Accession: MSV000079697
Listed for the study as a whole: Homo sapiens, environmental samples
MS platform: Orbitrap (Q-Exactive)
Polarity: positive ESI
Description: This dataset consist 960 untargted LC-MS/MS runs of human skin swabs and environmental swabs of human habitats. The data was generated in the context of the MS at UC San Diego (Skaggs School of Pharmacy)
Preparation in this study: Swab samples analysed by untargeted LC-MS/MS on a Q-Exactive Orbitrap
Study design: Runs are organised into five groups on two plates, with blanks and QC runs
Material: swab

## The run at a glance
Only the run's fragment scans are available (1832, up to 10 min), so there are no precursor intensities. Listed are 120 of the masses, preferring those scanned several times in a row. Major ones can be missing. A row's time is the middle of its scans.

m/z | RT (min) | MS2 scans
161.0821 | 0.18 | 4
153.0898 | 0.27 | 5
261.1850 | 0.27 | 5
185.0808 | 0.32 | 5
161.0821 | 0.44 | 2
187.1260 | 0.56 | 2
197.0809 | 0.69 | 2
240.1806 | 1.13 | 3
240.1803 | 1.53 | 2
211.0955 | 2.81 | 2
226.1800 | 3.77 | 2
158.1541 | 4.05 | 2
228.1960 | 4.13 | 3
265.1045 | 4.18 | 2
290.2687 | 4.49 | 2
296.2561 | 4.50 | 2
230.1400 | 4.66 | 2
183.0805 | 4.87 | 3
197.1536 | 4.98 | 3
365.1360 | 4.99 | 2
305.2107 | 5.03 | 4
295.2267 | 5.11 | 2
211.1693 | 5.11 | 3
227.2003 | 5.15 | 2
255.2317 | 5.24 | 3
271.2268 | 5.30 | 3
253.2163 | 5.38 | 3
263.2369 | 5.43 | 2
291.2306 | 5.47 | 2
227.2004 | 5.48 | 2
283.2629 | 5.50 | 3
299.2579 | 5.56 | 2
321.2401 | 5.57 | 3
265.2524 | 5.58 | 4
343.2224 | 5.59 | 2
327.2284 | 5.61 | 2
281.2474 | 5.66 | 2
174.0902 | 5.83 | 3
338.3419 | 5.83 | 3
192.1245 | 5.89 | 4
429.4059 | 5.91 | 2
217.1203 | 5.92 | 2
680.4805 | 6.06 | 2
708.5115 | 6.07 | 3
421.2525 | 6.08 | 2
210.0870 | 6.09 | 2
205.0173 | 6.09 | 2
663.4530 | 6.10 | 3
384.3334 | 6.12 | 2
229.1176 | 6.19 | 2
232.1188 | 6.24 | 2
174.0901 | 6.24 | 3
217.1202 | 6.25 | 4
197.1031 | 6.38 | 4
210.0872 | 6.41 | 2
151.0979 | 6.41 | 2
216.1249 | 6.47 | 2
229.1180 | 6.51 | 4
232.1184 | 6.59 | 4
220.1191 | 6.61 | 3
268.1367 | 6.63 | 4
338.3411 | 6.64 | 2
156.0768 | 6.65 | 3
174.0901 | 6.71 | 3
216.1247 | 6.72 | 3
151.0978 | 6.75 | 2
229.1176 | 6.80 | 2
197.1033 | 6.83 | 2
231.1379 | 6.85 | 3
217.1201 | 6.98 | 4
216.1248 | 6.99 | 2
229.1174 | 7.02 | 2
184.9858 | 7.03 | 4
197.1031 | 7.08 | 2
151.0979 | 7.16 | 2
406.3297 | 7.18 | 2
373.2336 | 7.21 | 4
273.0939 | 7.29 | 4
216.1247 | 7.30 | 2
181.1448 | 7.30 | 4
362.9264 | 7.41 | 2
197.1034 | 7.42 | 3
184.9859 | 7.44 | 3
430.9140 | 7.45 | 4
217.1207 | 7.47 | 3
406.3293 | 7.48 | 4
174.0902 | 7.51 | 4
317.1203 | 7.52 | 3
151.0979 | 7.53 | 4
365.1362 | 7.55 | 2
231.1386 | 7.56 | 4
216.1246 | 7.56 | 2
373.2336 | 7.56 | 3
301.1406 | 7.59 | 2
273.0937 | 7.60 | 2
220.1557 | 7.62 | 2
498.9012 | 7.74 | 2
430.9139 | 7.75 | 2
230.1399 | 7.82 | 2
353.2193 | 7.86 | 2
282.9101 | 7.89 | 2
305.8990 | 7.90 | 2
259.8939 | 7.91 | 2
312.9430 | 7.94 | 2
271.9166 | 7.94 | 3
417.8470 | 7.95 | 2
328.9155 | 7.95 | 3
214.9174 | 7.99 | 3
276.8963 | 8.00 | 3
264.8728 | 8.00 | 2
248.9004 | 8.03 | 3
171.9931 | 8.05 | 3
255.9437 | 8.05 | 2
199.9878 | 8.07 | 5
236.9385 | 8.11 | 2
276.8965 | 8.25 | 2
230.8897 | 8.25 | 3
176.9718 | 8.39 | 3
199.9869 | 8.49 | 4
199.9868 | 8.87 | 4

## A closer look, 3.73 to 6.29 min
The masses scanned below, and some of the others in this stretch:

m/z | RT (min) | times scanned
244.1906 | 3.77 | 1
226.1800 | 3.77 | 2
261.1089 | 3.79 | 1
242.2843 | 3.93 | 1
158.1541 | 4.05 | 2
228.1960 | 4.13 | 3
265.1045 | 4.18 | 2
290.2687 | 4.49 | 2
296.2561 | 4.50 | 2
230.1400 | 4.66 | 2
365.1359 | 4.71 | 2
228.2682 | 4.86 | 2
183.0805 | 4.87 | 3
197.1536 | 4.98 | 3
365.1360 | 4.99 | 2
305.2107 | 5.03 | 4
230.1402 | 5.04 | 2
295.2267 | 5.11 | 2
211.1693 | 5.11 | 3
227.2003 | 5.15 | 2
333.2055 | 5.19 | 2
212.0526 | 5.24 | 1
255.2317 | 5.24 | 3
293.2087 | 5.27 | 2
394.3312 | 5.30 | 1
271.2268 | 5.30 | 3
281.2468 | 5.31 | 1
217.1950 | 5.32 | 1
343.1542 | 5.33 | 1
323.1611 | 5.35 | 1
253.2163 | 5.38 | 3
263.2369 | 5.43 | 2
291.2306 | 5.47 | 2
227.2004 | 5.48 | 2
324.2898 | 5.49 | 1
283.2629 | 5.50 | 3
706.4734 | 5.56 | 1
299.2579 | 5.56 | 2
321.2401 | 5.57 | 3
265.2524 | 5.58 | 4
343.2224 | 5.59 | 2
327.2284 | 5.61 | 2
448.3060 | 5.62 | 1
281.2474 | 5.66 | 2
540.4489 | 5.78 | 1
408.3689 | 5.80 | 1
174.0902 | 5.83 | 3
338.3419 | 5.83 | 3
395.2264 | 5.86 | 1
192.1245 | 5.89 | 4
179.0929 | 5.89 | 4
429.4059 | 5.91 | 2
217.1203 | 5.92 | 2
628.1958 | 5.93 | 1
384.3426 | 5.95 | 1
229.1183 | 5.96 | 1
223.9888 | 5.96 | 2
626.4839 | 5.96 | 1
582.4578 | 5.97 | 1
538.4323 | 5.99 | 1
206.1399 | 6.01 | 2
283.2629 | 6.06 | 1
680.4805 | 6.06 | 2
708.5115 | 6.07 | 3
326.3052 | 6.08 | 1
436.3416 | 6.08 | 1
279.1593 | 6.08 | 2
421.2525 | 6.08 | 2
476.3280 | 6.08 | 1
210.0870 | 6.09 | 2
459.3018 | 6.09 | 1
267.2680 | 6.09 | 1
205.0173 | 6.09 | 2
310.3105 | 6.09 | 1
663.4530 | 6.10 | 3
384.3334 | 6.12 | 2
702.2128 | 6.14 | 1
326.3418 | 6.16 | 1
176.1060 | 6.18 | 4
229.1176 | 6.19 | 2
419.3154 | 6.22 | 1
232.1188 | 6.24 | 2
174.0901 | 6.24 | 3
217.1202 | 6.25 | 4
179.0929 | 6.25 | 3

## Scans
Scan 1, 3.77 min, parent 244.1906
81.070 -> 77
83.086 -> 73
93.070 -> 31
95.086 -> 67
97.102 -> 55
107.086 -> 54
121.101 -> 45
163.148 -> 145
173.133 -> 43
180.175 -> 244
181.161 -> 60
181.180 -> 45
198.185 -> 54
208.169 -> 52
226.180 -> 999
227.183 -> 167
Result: C13H26NO3+; most likely C13H25NO3 as [M+H]+. No structure assigned. Class: Fatty Acyls.
Peaks:
  226.180 C13H24NO2+ (loss of H2O)
  208.169 C13H22NO+ (loss of 2 H2O)
  198.185 C12H24NO+ (loss of CH2O2)
  180.175 C12H22N+ (loss of CH2O2 + H2O)
  173.133 C13H17+
  163.148 C12H19+
  121.101 C9H13+
  107.086 C8H11+
  97.102 C7H13+
  95.086 C7H11+
  83.086 C6H11+
  81.070 C6H9+
Chance of each structure for C13H25NO3 [M+H]+:
  13-amino-13-oxotridecanoic acid, NC(=O)CCCCCCCCCCCC(=O)O (in silico), p=21%
  not listed, p=79%

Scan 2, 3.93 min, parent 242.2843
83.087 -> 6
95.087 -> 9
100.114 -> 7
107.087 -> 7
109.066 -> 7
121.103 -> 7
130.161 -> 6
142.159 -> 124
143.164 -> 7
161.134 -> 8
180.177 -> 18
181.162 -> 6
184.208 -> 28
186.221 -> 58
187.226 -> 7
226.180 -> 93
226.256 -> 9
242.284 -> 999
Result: Best structure, with high confidence: Tetrabutylammonium, CCCC[N+](CCCC)(CCCC)CCCC (C16H36N, [M]+). Class: Organonitrogen compounds.
Peaks:
  242.284 C16H36N+ (precursor)
  186.221 C12H28N+ (loss of C4H8)
  142.159 C9H20N+
  83.087 C6H11+
Chance of each structure for C16H36N [M]+:
  Tetrabutylammonium, CCCC[N+](CCCC)(CCCC)CCCC, p=91%
  not listed, p=9%

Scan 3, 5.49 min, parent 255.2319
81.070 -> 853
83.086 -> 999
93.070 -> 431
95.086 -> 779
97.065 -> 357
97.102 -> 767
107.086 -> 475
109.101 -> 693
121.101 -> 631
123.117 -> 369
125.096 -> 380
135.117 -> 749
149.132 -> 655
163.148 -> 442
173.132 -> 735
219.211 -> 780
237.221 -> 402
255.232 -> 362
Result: The ion is C16H31O2+. Class: Fatty Acyls.
Peaks:
  255.232 C16H31O2+ (precursor)
  219.211 C16H27+ (loss of 2 H2O)
  135.117 C10H15+
  125.096 C8H13O+
  123.117 C9H15+
  121.101 C9H13+
  109.101 C8H13+
  107.086 C8H11+
  97.102 C7H13+
  97.065 C6H9O+
  95.086 C7H11+
  93.070 C7H9+
  83.086 C6H11+
  81.070 C6H9+

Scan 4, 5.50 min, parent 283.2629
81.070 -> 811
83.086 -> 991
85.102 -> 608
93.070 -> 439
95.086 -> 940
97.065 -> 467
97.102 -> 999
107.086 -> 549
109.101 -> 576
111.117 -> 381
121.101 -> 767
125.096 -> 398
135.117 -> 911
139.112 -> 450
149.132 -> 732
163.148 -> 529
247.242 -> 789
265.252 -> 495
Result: The ion is C18H35O2+.
Peaks:
  247.242 C18H31+ (loss of 2 H2O)
  149.132 C11H17+
  139.112 C9H15O+
  135.117 C10H15+
  125.096 C8H13O+
  121.101 C9H13+
  111.117 C8H15+
  109.101 C8H13+
  107.086 C8H11+
  97.102 C7H13+
  97.065 C6H9O+
  95.086 C7H11+
  93.070 C7H9+
  85.102 C6H13+
  83.086 C6H11+
  81.070 C6H9+

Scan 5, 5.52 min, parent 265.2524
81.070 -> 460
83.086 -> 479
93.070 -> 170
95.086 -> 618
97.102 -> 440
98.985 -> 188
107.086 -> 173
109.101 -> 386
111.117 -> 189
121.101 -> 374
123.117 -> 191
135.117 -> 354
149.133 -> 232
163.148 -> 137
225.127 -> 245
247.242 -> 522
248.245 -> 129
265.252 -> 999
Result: The ion is C18H33O+. Class: Fatty Acyls.
Peaks:
  265.252 C18H33O+ (precursor)
  247.242 C18H31+ (loss of H2O)
  163.148 C12H19+
  149.133 C11H17+
  135.117 C10H15+
  123.117 C9H15+
  121.101 C9H13+
  111.117 C8H15+
  109.101 C8H13+
  107.086 C8H11+
  97.102 C7H13+
  95.086 C7H11+
  93.070 C7H9+
  83.086 C6H11+
  81.070 C6H9+

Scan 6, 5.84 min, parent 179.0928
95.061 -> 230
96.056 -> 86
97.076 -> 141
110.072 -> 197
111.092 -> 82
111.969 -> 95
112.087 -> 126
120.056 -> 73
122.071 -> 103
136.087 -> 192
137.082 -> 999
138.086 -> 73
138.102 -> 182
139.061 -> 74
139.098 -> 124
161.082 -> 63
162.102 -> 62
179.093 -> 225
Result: Tentative composition C8H11N4O+.
Peaks:
  179.093 C8H11N4O+ (precursor)
  161.082 C8H9N4+ (loss of H2O)
  139.061 C5H7N4O+ (loss of C3H4)
  137.082 C6H9N4+ (loss of C2H2O)
  136.087 C7H10N3+ (loss of HNCO)
  122.071 C6H8N3+ (loss of C2H3NO)
  120.056 C6H6N3+ (loss of C2H5NO)
  112.087 C5H10N3+ (loss of C3HNO)
  111.092 C6H11N2+ (loss of C2N2O)
  110.072 C5H8N3+ (loss of C3H3NO)
  97.076 C5H9N2+ (loss of C3H2N2O)
  96.056 C4H6N3+ (loss of C4H5NO)
  95.061 C5H7N2+ (loss of C3H4N2O)

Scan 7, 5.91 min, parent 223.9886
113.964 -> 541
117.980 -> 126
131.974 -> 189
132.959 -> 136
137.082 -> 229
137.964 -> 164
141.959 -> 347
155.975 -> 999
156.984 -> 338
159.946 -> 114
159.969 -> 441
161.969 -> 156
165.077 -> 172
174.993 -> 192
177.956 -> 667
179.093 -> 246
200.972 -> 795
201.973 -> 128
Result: Likely inorganic or metal-containing ion.

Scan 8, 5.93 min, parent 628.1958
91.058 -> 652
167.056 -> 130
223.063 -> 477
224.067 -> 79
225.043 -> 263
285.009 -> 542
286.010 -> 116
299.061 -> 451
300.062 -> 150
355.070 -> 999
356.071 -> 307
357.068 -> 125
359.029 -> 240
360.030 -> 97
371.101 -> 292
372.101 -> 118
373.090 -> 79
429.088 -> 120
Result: Likely siloxane background ion.

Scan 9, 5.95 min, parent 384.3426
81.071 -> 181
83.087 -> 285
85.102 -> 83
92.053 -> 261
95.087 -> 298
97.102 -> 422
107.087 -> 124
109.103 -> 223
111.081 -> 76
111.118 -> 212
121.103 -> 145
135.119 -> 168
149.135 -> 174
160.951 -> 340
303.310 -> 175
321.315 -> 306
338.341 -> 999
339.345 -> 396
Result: Low-mass fragments fit 111.081 C7H11O+, 97.102 C7H13+. No formula scored well. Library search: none.

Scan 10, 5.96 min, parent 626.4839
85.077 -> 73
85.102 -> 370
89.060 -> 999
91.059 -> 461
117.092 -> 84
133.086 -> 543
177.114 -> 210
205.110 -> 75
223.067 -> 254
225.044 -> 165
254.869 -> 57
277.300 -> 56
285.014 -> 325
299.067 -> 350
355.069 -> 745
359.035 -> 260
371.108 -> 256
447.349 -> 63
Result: Likely siloxane background ion.

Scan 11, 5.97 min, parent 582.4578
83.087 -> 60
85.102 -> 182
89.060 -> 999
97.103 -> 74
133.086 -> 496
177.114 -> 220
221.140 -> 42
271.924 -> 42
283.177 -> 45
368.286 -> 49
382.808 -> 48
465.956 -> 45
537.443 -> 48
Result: Tentatively CCCCCCCCCCCCCCCC(=O)OCCOCCOCCOCCOCCOCCOCCO or a related isomer (C30H60O9, [M+NH4]+). A better scan would help confirm this.
Peaks:
  221.140 C10H21O5+
  133.086 C6H13O3+
  89.060 C4H9O2+

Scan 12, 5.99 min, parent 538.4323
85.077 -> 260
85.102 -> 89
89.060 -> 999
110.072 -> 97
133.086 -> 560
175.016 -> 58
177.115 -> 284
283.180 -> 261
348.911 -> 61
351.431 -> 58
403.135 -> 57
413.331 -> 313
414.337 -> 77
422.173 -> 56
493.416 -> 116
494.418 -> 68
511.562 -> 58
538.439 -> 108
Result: Tentative composition C28H60NO8+.
Peaks:
  538.439 C28H60NO8+ (precursor)
  85.102 C6H13+

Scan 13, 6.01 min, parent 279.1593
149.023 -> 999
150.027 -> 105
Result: C16H23O4+; most likely C16H22O4 as [M+H]+. No structure assigned.
Peaks:
  149.023 C8H5O3+

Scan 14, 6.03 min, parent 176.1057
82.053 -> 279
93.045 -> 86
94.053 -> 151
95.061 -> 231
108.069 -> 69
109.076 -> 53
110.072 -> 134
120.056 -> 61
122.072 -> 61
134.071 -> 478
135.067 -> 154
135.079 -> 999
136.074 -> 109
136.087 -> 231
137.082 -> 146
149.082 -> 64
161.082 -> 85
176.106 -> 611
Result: Low-mass fragments fit 135.067 C6H7N4+, 134.071 C7H8N3+, 122.072 C6H8N3+, 120.056 C6H6N3+, 110.072 C5H8N3+, 109.076 C6H9N2+. No formula scored well. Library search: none.

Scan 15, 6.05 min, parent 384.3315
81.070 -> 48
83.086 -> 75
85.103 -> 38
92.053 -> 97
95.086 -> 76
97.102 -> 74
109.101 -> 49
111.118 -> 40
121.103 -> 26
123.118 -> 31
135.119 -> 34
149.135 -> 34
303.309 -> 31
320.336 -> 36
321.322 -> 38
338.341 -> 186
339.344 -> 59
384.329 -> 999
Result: Low-mass fragments fit 109.101 C8H13+, 97.102 C7H13+, 95.086 C7H11+, 83.086 C6H11+, 81.070 C6H9+. No formula scored well. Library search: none.

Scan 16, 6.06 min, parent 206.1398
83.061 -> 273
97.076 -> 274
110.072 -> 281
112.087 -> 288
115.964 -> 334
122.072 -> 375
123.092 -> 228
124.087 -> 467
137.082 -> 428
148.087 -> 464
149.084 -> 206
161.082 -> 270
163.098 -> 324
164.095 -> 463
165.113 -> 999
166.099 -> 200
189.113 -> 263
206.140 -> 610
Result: Tentative composition C10H16N5+.
Peaks:
  206.140 C10H16N5+ (precursor)
  189.113 C10H13N4+ (loss of NH3)
  165.113 C8H13N4+ (loss of C2H3N)
  163.098 C8H11N4+ (loss of C2H5N)
  161.082 C8H9N4+ (loss of C2H7N)
  148.087 C8H10N3+ (loss of C2H6N2)
  137.082 C6H9N4+ (loss of C4H7N)
  124.087 C6H10N3+ (loss of C4H6N2)
  123.092 C7H11N2+ (loss of C3H5N3)
  122.072 C6H8N3+ (loss of C4H8N2)
  112.087 C5H10N3+ (loss of C5H6N2)
  110.072 C5H8N3+ (loss of C5H8N2)
  97.076 C5H9N2+
  83.061 C4H7N2+

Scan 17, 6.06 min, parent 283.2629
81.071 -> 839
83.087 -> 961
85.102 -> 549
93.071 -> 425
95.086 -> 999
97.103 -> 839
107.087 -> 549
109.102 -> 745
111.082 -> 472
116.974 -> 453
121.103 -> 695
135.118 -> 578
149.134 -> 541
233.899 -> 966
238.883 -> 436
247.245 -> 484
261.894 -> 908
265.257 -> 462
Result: The ion is C18H35O2+. A better scan would help confirm this.

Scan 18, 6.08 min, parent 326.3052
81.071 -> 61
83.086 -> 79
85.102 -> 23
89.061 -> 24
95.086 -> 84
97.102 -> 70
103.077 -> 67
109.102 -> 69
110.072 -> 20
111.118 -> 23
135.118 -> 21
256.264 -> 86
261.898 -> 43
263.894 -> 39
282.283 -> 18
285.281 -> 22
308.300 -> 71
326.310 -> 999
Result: Low-mass fragments fit 111.118 C8H15+, 95.086 C7H11+, 83.086 C6H11+. Candidate ion formulas, none certain: C20H40NO2+, score 0.31. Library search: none.

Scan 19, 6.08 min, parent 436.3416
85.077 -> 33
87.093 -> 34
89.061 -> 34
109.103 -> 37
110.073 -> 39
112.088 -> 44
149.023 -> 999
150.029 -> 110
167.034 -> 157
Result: C26H46NO4+; most likely C26H42O4 as [M+NH4]+. No structure assigned. Class: Benzene and substituted derivatives.
Peaks:
  167.034 C8H7O4+
  149.023 C8H5O3+
Chance of each structure for C26H42O4 [M+NH4]+:
  Dinonyl phthalate, CCCCCCCCCOC(=O)c1ccccc1C(=O)OCCCCCCCCC, p=10%
  dinonan-2-yl benzene-1,3-dicarboxylate, CCCCCCCC(C)OC(=O)c1cccc(C(=O)OC(C)CCCCCCC)c1, p=3%
  Di(2,6-dimethyl-4-heptyl) phthalate, CC(C)CC(CC(C)C)OC(=O)c1ccccc1C(=O)OC(CC(C)C)CC(C)C, p=3%
  not listed, p=84%

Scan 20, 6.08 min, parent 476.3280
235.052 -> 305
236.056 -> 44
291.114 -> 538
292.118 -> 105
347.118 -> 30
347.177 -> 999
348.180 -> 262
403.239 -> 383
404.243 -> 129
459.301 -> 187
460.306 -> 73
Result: Tentative composition C28H47NO3P+.

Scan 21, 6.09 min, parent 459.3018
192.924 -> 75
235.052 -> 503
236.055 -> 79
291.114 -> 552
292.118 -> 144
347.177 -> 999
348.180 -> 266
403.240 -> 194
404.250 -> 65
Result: C28H44O3P+; most likely C28H43O3P as [M+H]+. No structure assigned.

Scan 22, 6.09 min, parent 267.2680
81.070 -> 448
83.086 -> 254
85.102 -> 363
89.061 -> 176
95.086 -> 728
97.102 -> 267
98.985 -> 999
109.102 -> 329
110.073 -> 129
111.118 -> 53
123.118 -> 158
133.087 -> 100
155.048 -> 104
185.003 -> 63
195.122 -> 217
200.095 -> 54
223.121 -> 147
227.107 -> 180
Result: The ion is C18H35O+.
Peaks:
  111.118 C8H15+
  109.102 C8H13+
  97.102 C7H13+
  95.086 C7H11+
  85.102 C6H13+
  83.086 C6H11+
  81.070 C6H9+

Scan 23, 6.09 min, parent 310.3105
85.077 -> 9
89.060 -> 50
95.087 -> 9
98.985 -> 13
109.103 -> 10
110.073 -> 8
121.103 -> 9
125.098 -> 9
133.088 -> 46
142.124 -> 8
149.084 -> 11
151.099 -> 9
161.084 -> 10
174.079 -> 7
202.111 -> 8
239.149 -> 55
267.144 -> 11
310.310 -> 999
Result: The ion is C20H40NO+. A better scan would help confirm this.

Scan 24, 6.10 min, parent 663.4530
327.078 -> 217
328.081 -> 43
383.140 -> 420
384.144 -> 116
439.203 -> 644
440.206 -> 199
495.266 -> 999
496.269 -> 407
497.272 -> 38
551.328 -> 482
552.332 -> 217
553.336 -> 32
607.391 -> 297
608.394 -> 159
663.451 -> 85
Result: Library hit: Tris(2,4-di-tert-butylphenyl)phosphate; C42H63O4P; [M+H]+; CC(C)(C)c1ccc(OP(=O)(Oc2ccc(C(C)(C)C)cc2C(C)(C)C)Oc2ccc(C(C)(C)C)cc2C(C)(C)C)c(C(C)(C)C)c1.
Peaks:
  663.451 C42H64O4P+ (precursor)
  607.391 C38H56O4P+ (loss of C4H8)
  551.328 C34H48O4P+
  495.266 C30H40O4P+
  439.203 C26H32O4P+
  383.140 C22H24O4P+

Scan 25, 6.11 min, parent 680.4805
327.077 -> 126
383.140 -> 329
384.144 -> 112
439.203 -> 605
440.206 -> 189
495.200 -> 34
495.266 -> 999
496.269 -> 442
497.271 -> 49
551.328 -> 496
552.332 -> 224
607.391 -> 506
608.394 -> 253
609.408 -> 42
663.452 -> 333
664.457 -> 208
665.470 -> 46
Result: Comes out with scan 24, and the two masses fit one molecule, C42H63O4P, as [M+H]+ there and [M+NH4]+ here. Likely Tris(2,4-di-tert-butylphenyl)phosphate, CC(C)(C)c1ccc(OP(=O)(Oc2ccc(C(C)(C)C)cc2C(C)(C)C)Oc2ccc(C(C)(C)C)cc2C(C)(C)C)c(C(C)(C)C)c1 (C42H63O4P, [M+NH4]+). Class: Organic phosphoric acids and derivatives.
Peaks:
  609.408 C38H58O4P+ (loss of C4H9N)
  607.391 C38H56O4P+ (loss of C4H11N)
  551.328 C34H48O4P+
  495.266 C30H40O4P+
  439.203 C26H32O4P+
Chance of each structure for C42H63O4P [M+NH4]+:
  Tris(2,4-di-tert-butylphenyl)phosphate, CC(C)(C)c1ccc(OP(=O)(Oc2ccc(C(C)(C)C)cc2C(C)(C)C)Oc2ccc(C(C)(C)C)cc2C(C)(C)C)c(C(C)(C)C)c1, p=85%
  not listed, p=15%

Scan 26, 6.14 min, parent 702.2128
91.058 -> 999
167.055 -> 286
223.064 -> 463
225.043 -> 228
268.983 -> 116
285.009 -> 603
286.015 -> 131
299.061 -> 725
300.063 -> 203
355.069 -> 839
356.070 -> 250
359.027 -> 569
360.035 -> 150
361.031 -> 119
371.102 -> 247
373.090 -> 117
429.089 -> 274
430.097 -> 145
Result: Likely siloxane background ion.

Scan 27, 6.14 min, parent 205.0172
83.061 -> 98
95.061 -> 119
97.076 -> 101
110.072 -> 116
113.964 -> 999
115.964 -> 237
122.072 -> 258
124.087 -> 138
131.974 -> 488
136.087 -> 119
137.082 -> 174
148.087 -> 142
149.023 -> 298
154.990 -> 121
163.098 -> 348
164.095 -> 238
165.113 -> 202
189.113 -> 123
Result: Probably not a sample metabolite as such: iron adduct ion, FeC7H9N4+. A better scan would help confirm this.

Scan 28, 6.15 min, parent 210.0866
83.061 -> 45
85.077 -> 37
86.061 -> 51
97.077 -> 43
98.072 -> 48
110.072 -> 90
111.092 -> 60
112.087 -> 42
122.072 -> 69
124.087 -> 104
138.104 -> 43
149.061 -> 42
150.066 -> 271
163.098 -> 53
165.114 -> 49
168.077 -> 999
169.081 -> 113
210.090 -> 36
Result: Tentative composition C9H12N3O3+.
Peaks:
  210.090 C9H12N3O3+ (precursor)
  168.077 C7H10N3O2+ (loss of C2H2O)
  150.066 C7H8N3O+ (loss of C2H4O2)
  124.087 C6H10N3+ (loss of C3H2O3)
  122.072 C6H8N3+ (loss of C3H4O3)
  112.087 C5H10N3+ (loss of C4H2O3)
  111.092 C6H11N2+ (loss of C3HNO3)
  110.072 C5H8N3+
  98.072 C4H8N3+
  97.077 C5H9N2+
  86.061 C4H8NO+
  83.061 C4H7N2+

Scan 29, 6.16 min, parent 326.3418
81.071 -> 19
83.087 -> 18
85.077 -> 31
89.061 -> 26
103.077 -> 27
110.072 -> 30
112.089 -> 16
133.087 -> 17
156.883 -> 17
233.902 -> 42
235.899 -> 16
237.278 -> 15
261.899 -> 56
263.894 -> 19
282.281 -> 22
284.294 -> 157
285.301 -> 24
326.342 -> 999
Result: Tentative composition C21H44NO+.

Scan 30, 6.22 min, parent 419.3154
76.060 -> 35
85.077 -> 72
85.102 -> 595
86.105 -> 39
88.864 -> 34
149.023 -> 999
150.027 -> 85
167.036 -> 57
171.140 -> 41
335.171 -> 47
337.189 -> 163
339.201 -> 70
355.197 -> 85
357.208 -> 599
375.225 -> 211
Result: Tentatively Diisononyl phthalate, CC(C)CCCCCCOC(=O)c1ccccc1C(=O)OCCCCCCC(C)C or a related isomer (C26H42O4, [M+H]+). Class: Benzene and substituted derivatives.
Peaks:
  149.023 C8H5O3+
  85.102 C6H13+

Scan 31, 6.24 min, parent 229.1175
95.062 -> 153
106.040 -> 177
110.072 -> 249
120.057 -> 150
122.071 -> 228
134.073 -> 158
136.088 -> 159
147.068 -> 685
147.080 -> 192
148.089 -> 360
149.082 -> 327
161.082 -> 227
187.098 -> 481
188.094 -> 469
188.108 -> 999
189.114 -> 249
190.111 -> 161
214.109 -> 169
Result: Low-mass fragments fit 122.071 C6H8N3+, 110.072 C5H8N3+, 106.040 C5H4N3+. Possible markers: 110.072 (histidine immonium). No formula scored well. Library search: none.

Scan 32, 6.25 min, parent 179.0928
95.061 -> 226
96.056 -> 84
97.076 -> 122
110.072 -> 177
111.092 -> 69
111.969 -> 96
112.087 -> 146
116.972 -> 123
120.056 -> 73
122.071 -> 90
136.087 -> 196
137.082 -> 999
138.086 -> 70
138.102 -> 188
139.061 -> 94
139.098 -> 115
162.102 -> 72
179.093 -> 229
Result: C8H11N4O+; most likely C8H10N4O as [M+H]+. No structure assigned.
Peaks:
  179.093 C8H11N4O+ (precursor)
  139.061 C5H7N4O+ (loss of C3H4)
  137.082 C6H9N4+ (loss of C2H2O)
  136.087 C7H10N3+ (loss of HNCO)
  122.071 C6H8N3+ (loss of C2H3NO)
  120.056 C6H6N3+ (loss of C2H5NO)
  112.087 C5H10N3+ (loss of C3HNO)
  111.092 C6H11N2+ (loss of C2N2O)
  110.072 C5H8N3+ (loss of C3H3NO)
  97.076 C5H9N2+ (loss of C3H2N2O)
  96.056 C4H6N3+ (loss of C4H5NO)
  95.061 C5H7N2+ (loss of C3H4N2O)

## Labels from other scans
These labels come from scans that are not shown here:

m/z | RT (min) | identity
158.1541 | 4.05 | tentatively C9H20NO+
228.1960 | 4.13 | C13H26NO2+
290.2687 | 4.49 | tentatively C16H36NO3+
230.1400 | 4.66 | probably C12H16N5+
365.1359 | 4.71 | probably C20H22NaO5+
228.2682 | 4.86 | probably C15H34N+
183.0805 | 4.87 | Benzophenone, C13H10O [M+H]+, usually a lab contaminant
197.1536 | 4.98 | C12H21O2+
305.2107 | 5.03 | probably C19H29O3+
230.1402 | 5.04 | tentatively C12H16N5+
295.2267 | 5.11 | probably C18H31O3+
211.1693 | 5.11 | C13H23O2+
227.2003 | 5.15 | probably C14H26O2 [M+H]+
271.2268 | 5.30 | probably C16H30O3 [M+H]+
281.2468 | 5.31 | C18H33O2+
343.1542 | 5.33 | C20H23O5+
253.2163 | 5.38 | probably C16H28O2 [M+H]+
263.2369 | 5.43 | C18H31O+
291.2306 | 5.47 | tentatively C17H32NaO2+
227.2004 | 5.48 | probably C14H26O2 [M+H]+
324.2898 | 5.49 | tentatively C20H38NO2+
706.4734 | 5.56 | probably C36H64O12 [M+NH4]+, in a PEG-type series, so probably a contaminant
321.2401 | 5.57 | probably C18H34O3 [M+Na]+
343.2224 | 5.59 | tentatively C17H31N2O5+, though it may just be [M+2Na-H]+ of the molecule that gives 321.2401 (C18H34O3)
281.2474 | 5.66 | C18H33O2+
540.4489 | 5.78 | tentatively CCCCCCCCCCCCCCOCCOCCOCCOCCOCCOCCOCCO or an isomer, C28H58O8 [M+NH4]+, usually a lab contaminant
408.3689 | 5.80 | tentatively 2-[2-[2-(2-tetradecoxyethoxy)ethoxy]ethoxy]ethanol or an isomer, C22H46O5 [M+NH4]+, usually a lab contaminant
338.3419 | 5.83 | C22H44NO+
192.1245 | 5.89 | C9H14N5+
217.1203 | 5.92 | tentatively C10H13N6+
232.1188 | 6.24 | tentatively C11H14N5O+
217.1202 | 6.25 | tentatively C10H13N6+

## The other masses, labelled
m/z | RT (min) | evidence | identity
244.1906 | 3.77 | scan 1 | probably C13H25NO3 [M+H]+
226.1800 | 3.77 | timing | probably [M+H-H2O]+ of the molecule that gives 244.1906 (C13H25NO3)
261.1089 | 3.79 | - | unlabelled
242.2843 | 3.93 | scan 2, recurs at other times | Tetrabutylammonium, C16H36N [M]+, usually a lab contaminant (perhaps background, or a peak's tail)
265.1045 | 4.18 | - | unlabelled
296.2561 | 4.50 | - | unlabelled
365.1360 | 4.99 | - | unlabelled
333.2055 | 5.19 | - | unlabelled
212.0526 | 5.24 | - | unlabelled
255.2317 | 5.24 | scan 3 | C16H31O2+
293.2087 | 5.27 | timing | probably [M+Na]+ of the molecule that gives 271.2268 (C16H30O3)
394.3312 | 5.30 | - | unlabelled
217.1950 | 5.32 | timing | probably [M+H-2H2O]+ of the molecule that gives 253.2163 (C16H28O2)
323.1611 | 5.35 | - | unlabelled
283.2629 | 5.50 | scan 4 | C18H35O2+
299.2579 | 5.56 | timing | probably [M+H]+ of the molecule that gives 321.2401 (C18H34O3)
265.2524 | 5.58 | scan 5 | C18H33O+
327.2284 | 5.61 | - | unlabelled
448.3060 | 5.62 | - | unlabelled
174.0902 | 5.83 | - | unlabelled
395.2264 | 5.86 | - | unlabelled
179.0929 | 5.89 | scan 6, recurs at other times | tentatively C8H11N4O+ (perhaps background, or a peak's tail)
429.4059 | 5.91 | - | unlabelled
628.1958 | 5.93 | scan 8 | probably a siloxane background ion
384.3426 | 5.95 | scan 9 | unlabelled
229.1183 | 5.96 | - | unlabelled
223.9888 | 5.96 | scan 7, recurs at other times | probably an inorganic or metal-containing ion (perhaps background, or a peak's tail)
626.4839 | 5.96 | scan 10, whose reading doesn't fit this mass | unlabelled
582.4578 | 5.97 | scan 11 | tentatively CCCCCCCCCCCCCCCC(=O)OCCOCCOCCOCCOCCOCCOCCO or an isomer, C30H60O9 [M+NH4]+, usually a lab contaminant
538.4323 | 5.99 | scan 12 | tentatively C28H60NO8+
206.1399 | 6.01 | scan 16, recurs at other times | tentatively C10H16N5+ (perhaps background, or a peak's tail)
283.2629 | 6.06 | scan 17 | probably C18H35O2+
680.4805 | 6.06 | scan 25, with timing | probably [M+NH4]+ of the molecule that gives 663.4530 (putatively Tris(2,4-di-tert-butylphenyl)phosphate), usually a lab contaminant
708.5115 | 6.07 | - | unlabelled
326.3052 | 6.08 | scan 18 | unlabelled
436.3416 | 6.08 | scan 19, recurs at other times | probably C26H42O4 [M+NH4]+ (perhaps background, or a peak's tail)
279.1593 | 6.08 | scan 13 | probably C16H22O4 [M+H]+
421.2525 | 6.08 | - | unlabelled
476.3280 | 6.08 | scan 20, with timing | probably [M+NH4]+ of the molecule that gives 459.3018 (C28H43O3P)
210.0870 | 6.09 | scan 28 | tentatively C9H12N3O3+
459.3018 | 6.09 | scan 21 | probably C28H43O3P [M+H]+
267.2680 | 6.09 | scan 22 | C18H35O+
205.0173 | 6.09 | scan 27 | probably an iron adduct ion
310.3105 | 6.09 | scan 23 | probably C20H40NO+
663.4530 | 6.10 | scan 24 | putatively Tris(2,4-di-tert-butylphenyl)phosphate, C42H63O4P [M+H]+, usually a lab contaminant
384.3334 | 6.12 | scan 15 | unlabelled
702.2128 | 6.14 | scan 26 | probably a siloxane background ion
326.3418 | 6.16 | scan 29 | tentatively C21H44NO+
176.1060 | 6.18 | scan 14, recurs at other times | unlabelled (perhaps background, or a peak's tail)
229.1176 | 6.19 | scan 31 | unlabelled
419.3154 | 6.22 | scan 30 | tentatively Diisononyl phthalate or an isomer, C26H42O4 [M+H]+, usually a lab contaminant
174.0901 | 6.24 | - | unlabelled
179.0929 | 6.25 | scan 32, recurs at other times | probably C8H10N4O [M+H]+ (perhaps background, or a peak's tail)

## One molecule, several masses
- At 3.77 min, 2 masses probably come from one molecule, C13H25NO3: 244.1906 [M+H]+ and 226.1800 [M+H-H2O]+.
- At 5.30 min, 2 masses probably come from one molecule, C16H30O3: 271.2268 [M+H]+ and 293.2087 [M+Na]+.
- At 5.38 min, 2 masses probably come from one molecule, C16H28O2: 253.2163 [M+H]+ and 217.1950 [M+H-2H2O]+.
- At 5.57 min, 2 masses probably come from one molecule, C18H34O3: 321.2401 [M+Na]+ and 299.2579 [M+H]+.
- At 6.09 min, 2 masses probably come from one molecule, C28H43O3P: 459.3018 [M+H]+ and 476.3280 [M+NH4]+.
- At 6.10 min, 2 masses probably come from one molecule, putatively Tris(2,4-di-tert-butylphenyl)phosphate (C42H63O4P), usually a lab contaminant: 663.4530 [M+H]+ and 680.4805 [M+NH4]+.